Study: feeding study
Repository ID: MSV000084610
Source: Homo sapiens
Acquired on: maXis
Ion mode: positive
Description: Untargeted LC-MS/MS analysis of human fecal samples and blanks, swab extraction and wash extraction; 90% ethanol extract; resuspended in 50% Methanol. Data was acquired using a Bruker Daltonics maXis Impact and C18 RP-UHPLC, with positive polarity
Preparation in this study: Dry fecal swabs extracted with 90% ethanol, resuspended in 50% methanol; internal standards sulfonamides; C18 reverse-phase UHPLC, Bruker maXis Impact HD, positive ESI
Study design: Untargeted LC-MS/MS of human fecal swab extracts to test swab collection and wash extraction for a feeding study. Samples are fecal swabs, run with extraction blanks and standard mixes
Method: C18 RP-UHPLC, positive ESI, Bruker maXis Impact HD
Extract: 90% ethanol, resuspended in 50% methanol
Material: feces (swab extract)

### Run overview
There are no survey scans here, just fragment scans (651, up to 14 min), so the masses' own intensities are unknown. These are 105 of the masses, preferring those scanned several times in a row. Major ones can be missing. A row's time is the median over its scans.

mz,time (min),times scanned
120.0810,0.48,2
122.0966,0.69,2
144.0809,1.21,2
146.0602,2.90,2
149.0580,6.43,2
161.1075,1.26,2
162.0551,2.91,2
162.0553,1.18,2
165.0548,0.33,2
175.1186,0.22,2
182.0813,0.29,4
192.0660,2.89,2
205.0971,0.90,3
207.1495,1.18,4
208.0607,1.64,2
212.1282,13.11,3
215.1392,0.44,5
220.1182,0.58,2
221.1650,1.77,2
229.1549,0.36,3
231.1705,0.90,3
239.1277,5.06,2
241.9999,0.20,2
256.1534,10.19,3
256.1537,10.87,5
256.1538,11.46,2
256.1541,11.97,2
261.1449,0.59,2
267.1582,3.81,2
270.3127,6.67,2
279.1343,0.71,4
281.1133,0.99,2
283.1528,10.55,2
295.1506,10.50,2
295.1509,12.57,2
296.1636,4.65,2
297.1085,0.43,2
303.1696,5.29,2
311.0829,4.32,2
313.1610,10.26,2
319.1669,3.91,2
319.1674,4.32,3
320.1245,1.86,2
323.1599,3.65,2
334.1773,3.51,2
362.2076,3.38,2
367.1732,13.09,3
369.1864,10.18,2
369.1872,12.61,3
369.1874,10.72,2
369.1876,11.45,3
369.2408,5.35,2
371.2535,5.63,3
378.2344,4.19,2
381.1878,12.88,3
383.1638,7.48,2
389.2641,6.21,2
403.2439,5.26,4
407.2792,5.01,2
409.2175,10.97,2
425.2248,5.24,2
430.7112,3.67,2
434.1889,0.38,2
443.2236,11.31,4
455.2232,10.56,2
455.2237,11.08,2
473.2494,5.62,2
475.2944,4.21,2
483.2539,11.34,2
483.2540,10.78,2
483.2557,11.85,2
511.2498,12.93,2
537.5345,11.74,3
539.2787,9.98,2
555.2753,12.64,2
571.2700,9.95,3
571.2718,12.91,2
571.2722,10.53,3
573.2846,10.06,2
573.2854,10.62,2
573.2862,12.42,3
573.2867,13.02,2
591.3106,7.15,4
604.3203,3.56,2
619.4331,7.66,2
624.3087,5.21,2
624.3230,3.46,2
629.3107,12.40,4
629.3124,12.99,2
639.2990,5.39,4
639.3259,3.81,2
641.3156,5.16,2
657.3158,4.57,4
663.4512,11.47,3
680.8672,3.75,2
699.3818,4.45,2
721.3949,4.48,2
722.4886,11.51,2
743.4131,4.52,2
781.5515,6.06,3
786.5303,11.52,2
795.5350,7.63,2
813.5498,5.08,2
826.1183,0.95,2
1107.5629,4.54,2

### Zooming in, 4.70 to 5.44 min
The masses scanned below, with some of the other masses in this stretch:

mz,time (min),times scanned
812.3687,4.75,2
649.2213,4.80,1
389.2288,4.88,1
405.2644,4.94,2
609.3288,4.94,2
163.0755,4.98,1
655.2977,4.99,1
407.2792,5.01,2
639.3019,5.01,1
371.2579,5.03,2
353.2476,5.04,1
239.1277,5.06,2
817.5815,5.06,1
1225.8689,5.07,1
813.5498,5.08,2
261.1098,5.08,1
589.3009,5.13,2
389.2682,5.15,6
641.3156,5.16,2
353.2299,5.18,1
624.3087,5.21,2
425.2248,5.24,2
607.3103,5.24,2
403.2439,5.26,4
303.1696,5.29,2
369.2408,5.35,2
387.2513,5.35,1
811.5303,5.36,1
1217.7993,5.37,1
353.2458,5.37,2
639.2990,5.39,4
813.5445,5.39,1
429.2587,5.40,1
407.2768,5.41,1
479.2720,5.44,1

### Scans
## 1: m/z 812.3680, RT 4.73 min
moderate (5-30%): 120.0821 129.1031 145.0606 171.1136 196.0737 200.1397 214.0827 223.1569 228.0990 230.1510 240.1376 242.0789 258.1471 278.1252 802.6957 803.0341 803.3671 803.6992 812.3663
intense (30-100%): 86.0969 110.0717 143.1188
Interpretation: Fragments with one fitting formula: 145.0606 C5H9N2O3+, 143.1188 C7H15N2O+, 129.1031 C6H13N2O+, 86.0969 C5H12N+. Commonly read as 86.0969 (leucine or isoleucine immonium), though other structures fit.

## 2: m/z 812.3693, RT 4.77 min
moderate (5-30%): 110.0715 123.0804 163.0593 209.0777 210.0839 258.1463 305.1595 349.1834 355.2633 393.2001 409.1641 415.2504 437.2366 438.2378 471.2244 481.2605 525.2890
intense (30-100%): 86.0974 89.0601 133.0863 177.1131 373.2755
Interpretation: Fragments with one fitting formula: 133.0863 C6H13O3+, 89.0601 C4H9O2+. Commonly read as 133.0863 (polyethylene glycol unit), 89.0601 (polyethylene glycol unit), though other structures fit.

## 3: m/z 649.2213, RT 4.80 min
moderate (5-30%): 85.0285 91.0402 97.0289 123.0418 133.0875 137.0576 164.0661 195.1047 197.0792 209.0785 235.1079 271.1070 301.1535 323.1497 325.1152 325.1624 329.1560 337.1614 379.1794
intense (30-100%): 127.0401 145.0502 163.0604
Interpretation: Fragments with one fitting formula: 97.0289 C5H5O2+, 85.0285 C4H5O2+.

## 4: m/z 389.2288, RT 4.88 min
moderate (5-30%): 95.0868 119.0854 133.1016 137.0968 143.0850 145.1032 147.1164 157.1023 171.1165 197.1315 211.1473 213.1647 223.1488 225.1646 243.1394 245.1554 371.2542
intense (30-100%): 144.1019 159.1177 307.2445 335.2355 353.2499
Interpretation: Fragments with one fitting formula: 171.1165 C13H15+, 159.1177 C12H15+, 147.1164 C11H15+, 143.0850 C11H11+, 137.0968 C9H13O+, 133.1016 C10H13+, 119.0854 C9H11+.

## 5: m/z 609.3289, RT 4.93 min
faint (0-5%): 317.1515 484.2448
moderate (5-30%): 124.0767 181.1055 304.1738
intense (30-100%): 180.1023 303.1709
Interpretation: Likely formula C33H44N4O7 ([M+H]+, ion C33H45N4O7+). Confidence 0.87.
Annotated peaks: 124.0767 C7H10NO+; 180.1023 C10H14NO2+; 303.1709 C17H23N2O3+; 484.2448 C26H34N3O6+ loss of C7H11NO

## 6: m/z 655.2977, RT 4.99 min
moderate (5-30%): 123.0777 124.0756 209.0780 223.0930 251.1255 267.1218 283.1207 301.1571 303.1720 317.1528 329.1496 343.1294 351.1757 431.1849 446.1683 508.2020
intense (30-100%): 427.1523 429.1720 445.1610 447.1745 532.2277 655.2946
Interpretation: No annotation.

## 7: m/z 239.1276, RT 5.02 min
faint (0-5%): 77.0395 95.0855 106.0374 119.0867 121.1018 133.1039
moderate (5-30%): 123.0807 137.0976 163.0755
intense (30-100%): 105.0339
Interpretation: Likely formula C13H18O4 ([M+H]+, ion C13H19O4+). A better scan would help confirm this. Confidence 0.92.
Annotated peaks: 105.0339 C7H5O+ loss of C6H14O3; 121.1018 C9H13+ loss of C4H6O4; 163.0755 C10H11O2+ loss of C3H8O2

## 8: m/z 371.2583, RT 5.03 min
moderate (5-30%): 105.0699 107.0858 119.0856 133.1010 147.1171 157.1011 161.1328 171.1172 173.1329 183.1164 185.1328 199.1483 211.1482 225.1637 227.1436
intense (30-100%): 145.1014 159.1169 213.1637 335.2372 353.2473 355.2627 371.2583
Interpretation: The ion is C24H35O3+. Confidence 1.00. Class: Steroids and steroid derivatives.
Annotated peaks: 105.0699 C8H9+; 107.0858 C8H11+; 119.0856 C9H11+; 133.1010 C10H13+; 145.1014 C11H13+; 147.1171 C11H15+; 157.1011 C12H13+; 159.1169 C12H15+; 161.1328 C12H17+; 171.1172 C13H15+; 173.1329 C13H17+ loss of C11H18O3; 183.1164 C14H15+ loss of C10H20O3; 185.1328 C14H17+ loss of C10H18O3; 199.1483 C15H19+ loss of C9H16O3; 211.1482 C16H19+ loss of C8H16O3; 213.1637 C16H21+ loss of C8H14O3; 225.1637 C17H21+ loss of C7H14O3; 227.1436 C16H19O+ loss of C8H16O2; 335.2372 C24H31O+ loss of 2 H2O; 353.2473 C24H33O2+ loss of H2O; 371.2583 C24H35O3+ (precursor)

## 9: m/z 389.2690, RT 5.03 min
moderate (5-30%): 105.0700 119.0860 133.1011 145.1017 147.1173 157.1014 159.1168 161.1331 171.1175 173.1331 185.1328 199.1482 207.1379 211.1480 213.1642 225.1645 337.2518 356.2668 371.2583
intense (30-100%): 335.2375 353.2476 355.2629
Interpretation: The ion is C24H37O4+. Confidence 1.00. Class: Steroids and steroid derivatives.
Annotated peaks: 105.0700 C8H9+; 119.0860 C9H11+; 133.1011 C10H13+; 145.1017 C11H13+; 147.1173 C11H15+; 157.1014 C12H13+; 159.1168 C12H15+; 161.1331 C12H17+; 171.1175 C13H15+; 173.1331 C13H17+; 185.1328 C14H17+; 199.1482 C15H19+ loss of C9H18O4; 207.1379 C13H19O2+ loss of C11H18O2; 211.1480 C16H19+ loss of C8H18O4; 213.1642 C16H21+ loss of C8H16O4; 225.1645 C17H21+ loss of C7H16O4; 335.2375 C24H31O+ loss of 3 H2O; 353.2476 C24H33O2+ loss of 2 H2O; 371.2583 C24H35O3+ loss of H2O

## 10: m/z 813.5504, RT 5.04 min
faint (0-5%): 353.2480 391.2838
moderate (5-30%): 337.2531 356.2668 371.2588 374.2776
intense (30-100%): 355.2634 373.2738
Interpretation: Best ion formula, uncertain: C48H77O10+. Another ion of the same compound would help confirm this. Confidence 0.67.
Annotated peaks: 337.2531 C24H33O+; 353.2480 C24H33O2+; 355.2634 C24H35O2+; 371.2588 C24H35O3+; 373.2738 C24H37O3+

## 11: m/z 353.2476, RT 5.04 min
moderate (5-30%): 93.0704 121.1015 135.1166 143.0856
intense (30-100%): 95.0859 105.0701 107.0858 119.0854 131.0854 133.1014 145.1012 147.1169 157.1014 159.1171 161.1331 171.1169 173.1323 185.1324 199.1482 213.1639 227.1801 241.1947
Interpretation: The ion is C24H33O2+. A better scan would help confirm this. Confidence 0.98.
Annotated peaks: 93.0704 C7H9+; 95.0859 C7H11+; 105.0701 C8H9+; 107.0858 C8H11+; 119.0854 C9H11+; 121.1015 C9H13+; 131.0854 C10H11+; 133.1014 C10H13+; 135.1166 C10H15+; 143.0856 C11H11+; 145.1012 C11H13+; 147.1169 C11H15+; 157.1014 C12H13+ loss of C12H20O2; 159.1171 C12H15+ loss of C12H18O2; 161.1331 C12H17+ loss of C12H16O2; 171.1169 C13H15+ loss of C11H18O2; 173.1323 C13H17+ loss of C11H16O2; 185.1324 C14H17+ loss of C10H16O2; 199.1482 C15H19+ loss of C9H14O2; 213.1639 C16H21+ loss of C8H12O2; 227.1801 C17H23+ loss of C7H10O2; 241.1947 C18H25+ loss of C6H8O2

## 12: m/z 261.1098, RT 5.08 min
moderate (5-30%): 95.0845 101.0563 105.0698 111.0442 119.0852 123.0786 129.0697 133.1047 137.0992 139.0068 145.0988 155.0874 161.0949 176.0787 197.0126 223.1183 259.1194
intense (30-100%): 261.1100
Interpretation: Appears at about the same time as scan 7, and the two masses fit one molecule, C13H18O4, as [M+H]+ there and [M+Na]+ here. That would make the ion C13H18NaO4+.

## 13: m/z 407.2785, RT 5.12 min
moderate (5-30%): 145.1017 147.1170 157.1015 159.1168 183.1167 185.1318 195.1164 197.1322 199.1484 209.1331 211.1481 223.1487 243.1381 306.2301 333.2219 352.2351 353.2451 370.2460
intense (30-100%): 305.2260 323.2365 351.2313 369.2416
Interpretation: The ion is C24H39O5+. Confidence 1.00.
Annotated peaks: 145.1017 C11H13+; 147.1170 C11H15+; 157.1015 C12H13+; 159.1168 C12H15+; 183.1167 C14H15+; 185.1318 C14H17+; 195.1164 C15H15+; 197.1322 C15H17+; 199.1484 C15H19+; 209.1331 C16H17+; 211.1481 C16H19+; 223.1487 C17H19+; 305.2260 C23H29+; 323.2365 C23H31O+

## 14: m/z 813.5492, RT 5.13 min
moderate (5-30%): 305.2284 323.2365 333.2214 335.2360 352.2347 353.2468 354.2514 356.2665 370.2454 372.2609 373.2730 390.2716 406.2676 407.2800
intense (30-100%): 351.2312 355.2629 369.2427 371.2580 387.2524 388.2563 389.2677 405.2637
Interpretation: Best ion formula, uncertain: C48H77O10+. Confidence 0.71.
Annotated peaks: 323.2365 C23H31O+; 333.2214 C24H29O+; 335.2360 C24H31O+; 351.2312 C24H31O2+; 353.2468 C24H33O2+; 355.2629 C24H35O2+; 369.2427 C24H33O3+; 371.2580 C24H35O3+; 373.2730 C24H37O3+; 387.2524 C24H35O4+; 389.2677 C24H37O4+; 405.2637 C24H37O5+; 407.2800 C24H39O5+

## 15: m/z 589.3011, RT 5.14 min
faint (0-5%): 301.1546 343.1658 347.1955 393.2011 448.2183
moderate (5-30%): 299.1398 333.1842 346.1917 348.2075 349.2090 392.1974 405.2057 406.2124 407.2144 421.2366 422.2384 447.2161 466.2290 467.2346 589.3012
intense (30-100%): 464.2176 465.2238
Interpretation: Likely formula C33H40N4O6 ([M+H]+, ion C33H41N4O6+). Confidence 0.87.
Chance of each structure for C33H40N4O6 [M+H]+: 0.13 CC=C1C(=CC2=NC(=Cc3[nH]c(CC4NC(=O)C(CC)=C4C)c(C)c3CCC(=O)O)C(CCC(=O)O)=C2C)NC(=O)C1C (in silico); 0.87 other
Annotated peaks: 299.1398 C17H19N2O3+; 333.1842 C23H25O2+; 343.1658 C19H23N2O4+; 346.1917 C22H24N3O+; 348.2075 C22H26N3O+; 392.1974 C23H26N3O3+ loss of C10H15NO3; 405.2057 C26H29O4+ loss of C7H12N4O2; 406.2124 C24H28N3O3+ loss of C9H13NO3; 421.2366 C27H33O4+ loss of C6H8N4O2; 447.2161 C28H31O5+ loss of C5H10N4O; 464.2176 C26H30N3O5+ loss of C7H11NO; 589.3012 C33H41N4O6+ (precursor)

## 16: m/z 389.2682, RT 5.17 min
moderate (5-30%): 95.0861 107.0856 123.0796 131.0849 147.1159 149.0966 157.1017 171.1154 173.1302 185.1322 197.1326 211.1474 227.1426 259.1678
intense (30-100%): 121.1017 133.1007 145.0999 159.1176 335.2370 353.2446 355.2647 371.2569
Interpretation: The ion is C24H37O4+. Confidence 1.00.
Annotated peaks: 95.0861 C7H11+; 107.0856 C8H11+; 121.1017 C9H13+; 131.0849 C10H11+; 133.1007 C10H13+; 149.0966 C10H13O+; 157.1017 C12H13+; 159.1176 C12H15+; 185.1322 C14H17+; 197.1326 C15H17+ loss of C9H20O4; 211.1474 C16H19+ loss of C8H18O4; 227.1426 C16H19O+ loss of C8H18O3; 335.2370 C24H31O+ loss of 3 H2O; 371.2569 C24H35O3+ loss of H2O

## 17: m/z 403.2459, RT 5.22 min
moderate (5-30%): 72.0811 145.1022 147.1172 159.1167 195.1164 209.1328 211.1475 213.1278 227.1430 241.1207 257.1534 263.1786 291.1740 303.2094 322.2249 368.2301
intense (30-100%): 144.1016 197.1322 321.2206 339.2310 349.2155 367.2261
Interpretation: Likely formula C24H34O5 ([M+H]+, ion C24H35O5+). Confidence 0.94.
Chance of each structure for C24H34O5 [M+H]+: 0.13 Dehydrocholic acid, CC(CCC(=O)O)C1CCC2C3C(=O)CC4CC(=O)CCC4(C)C3CC(=O)C12C; 0.10 CC(CCC(=O)O)C1CCC2C3CC(=O)C4CC(=O)CCC4(C)C3CC(=O)C12C; 0.77 other
Annotated peaks: 147.1172 C11H15+; 159.1167 C12H15+; 195.1164 C15H15+; 197.1322 C15H17+; 209.1328 C16H17+ loss of C8H18O5; 211.1475 C16H19+ loss of C8H16O5; 213.1278 C15H17O+ loss of C9H18O4; 227.1430 C16H19O+ loss of C8H16O4; 257.1534 C17H21O2+ loss of C7H14O3; 291.1740 C21H23O+; 303.2094 C23H27+; 321.2206 C23H29O+; 339.2310 C23H31O2+ loss of CH2O2 + H2O; 349.2155 C24H29O2+ loss of 3 H2O; 367.2261 C24H31O3+ loss of 2 H2O

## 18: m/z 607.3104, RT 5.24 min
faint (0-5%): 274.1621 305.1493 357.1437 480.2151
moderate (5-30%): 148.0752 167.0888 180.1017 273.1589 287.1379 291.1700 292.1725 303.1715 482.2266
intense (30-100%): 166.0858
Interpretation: Likely formula C33H42N4O7 ([M+H]+, ion C33H43N4O7+). Confidence 0.72. Class: Tetrapyrroles and derivatives.
Annotated peaks: 148.0752 C9H10NO+; 166.0858 C9H12NO2+; 180.1017 C10H14NO2+; 273.1589 C16H21N2O2+; 287.1379 C16H19N2O3+; 291.1700 C16H23N2O3+; 303.1715 C17H23N2O3+; 305.1493 C16H21N2O4+; 357.1437 C19H21N2O5+; 482.2266 C26H32N3O6+ loss of C7H11NO

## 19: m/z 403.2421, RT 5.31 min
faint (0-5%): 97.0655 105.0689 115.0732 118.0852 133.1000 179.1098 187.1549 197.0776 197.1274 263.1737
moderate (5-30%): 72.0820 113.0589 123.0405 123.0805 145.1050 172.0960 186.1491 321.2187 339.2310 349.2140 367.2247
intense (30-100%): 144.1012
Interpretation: Best ion formula, uncertain: C19H35N2O7+. Another ion of the same compound would help confirm this. Confidence 0.59.
Annotated peaks: 113.0589 C6H9O2+; 144.1012 C7H14NO2+; 186.1491 C10H20NO2+; 321.2187 C18H29N2O3+; 349.2140 C19H29N2O4+ loss of 3 H2O; 367.2247 C19H31N2O5+ loss of 2 H2O

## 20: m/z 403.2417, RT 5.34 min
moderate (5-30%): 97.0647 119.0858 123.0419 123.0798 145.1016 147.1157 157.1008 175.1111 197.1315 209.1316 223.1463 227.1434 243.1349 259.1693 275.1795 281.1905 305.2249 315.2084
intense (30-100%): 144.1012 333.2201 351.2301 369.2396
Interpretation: Fragments with one fitting formula: 157.1008 C12H13+, 119.0858 C9H11+.

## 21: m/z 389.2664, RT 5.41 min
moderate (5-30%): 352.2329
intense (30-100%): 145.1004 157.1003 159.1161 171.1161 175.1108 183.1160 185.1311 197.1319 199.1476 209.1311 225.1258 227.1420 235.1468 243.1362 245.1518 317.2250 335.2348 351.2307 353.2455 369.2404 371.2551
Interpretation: Neutral losses: H2O to 371.2551, 2 H2O to 353.2455, 3 H2O to 335.2348. Fragments with one fitting formula: 171.1161 C13H15+. Ranked ion formulas (unconfirmed): C22H38NaO4+, score 0.13.

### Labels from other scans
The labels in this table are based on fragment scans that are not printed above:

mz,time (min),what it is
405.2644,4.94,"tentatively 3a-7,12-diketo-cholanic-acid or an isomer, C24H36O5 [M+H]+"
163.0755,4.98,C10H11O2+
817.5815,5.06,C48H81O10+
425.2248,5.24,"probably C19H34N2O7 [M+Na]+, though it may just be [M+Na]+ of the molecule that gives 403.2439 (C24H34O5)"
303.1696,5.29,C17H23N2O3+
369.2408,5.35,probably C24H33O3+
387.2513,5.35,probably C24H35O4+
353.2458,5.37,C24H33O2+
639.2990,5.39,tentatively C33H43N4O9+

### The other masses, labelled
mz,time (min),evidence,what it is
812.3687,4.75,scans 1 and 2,unassigned
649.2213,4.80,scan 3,unassigned
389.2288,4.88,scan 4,unassigned
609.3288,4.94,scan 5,probably C33H44N4O7 [M+H]+
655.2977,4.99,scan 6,unassigned
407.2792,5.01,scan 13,C24H39O5+
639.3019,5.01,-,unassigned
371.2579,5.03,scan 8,C24H35O3+
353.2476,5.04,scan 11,probably C24H33O2+
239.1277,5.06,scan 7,probably C13H18O4 [M+H]+
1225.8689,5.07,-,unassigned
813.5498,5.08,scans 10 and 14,tentatively C48H77O10+
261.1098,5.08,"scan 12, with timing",probably [M+Na]+ of the molecule that gives 239.1277 (C13H18O4)
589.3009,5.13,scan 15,probably C33H40N4O6 [M+H]+
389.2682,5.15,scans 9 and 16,C24H37O4+
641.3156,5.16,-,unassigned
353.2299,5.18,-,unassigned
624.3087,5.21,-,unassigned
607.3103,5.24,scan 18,probably C33H42N4O7 [M+H]+
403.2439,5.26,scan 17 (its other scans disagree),probably C24H34O5 [M+H]+
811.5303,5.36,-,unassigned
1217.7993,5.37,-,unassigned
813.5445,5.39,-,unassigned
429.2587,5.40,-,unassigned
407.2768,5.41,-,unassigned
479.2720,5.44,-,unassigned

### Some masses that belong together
- At 5.06 min, 2 masses probably come from one molecule, C13H18O4: 239.1277 [M+H]+ and 261.1098 [M+Na]+.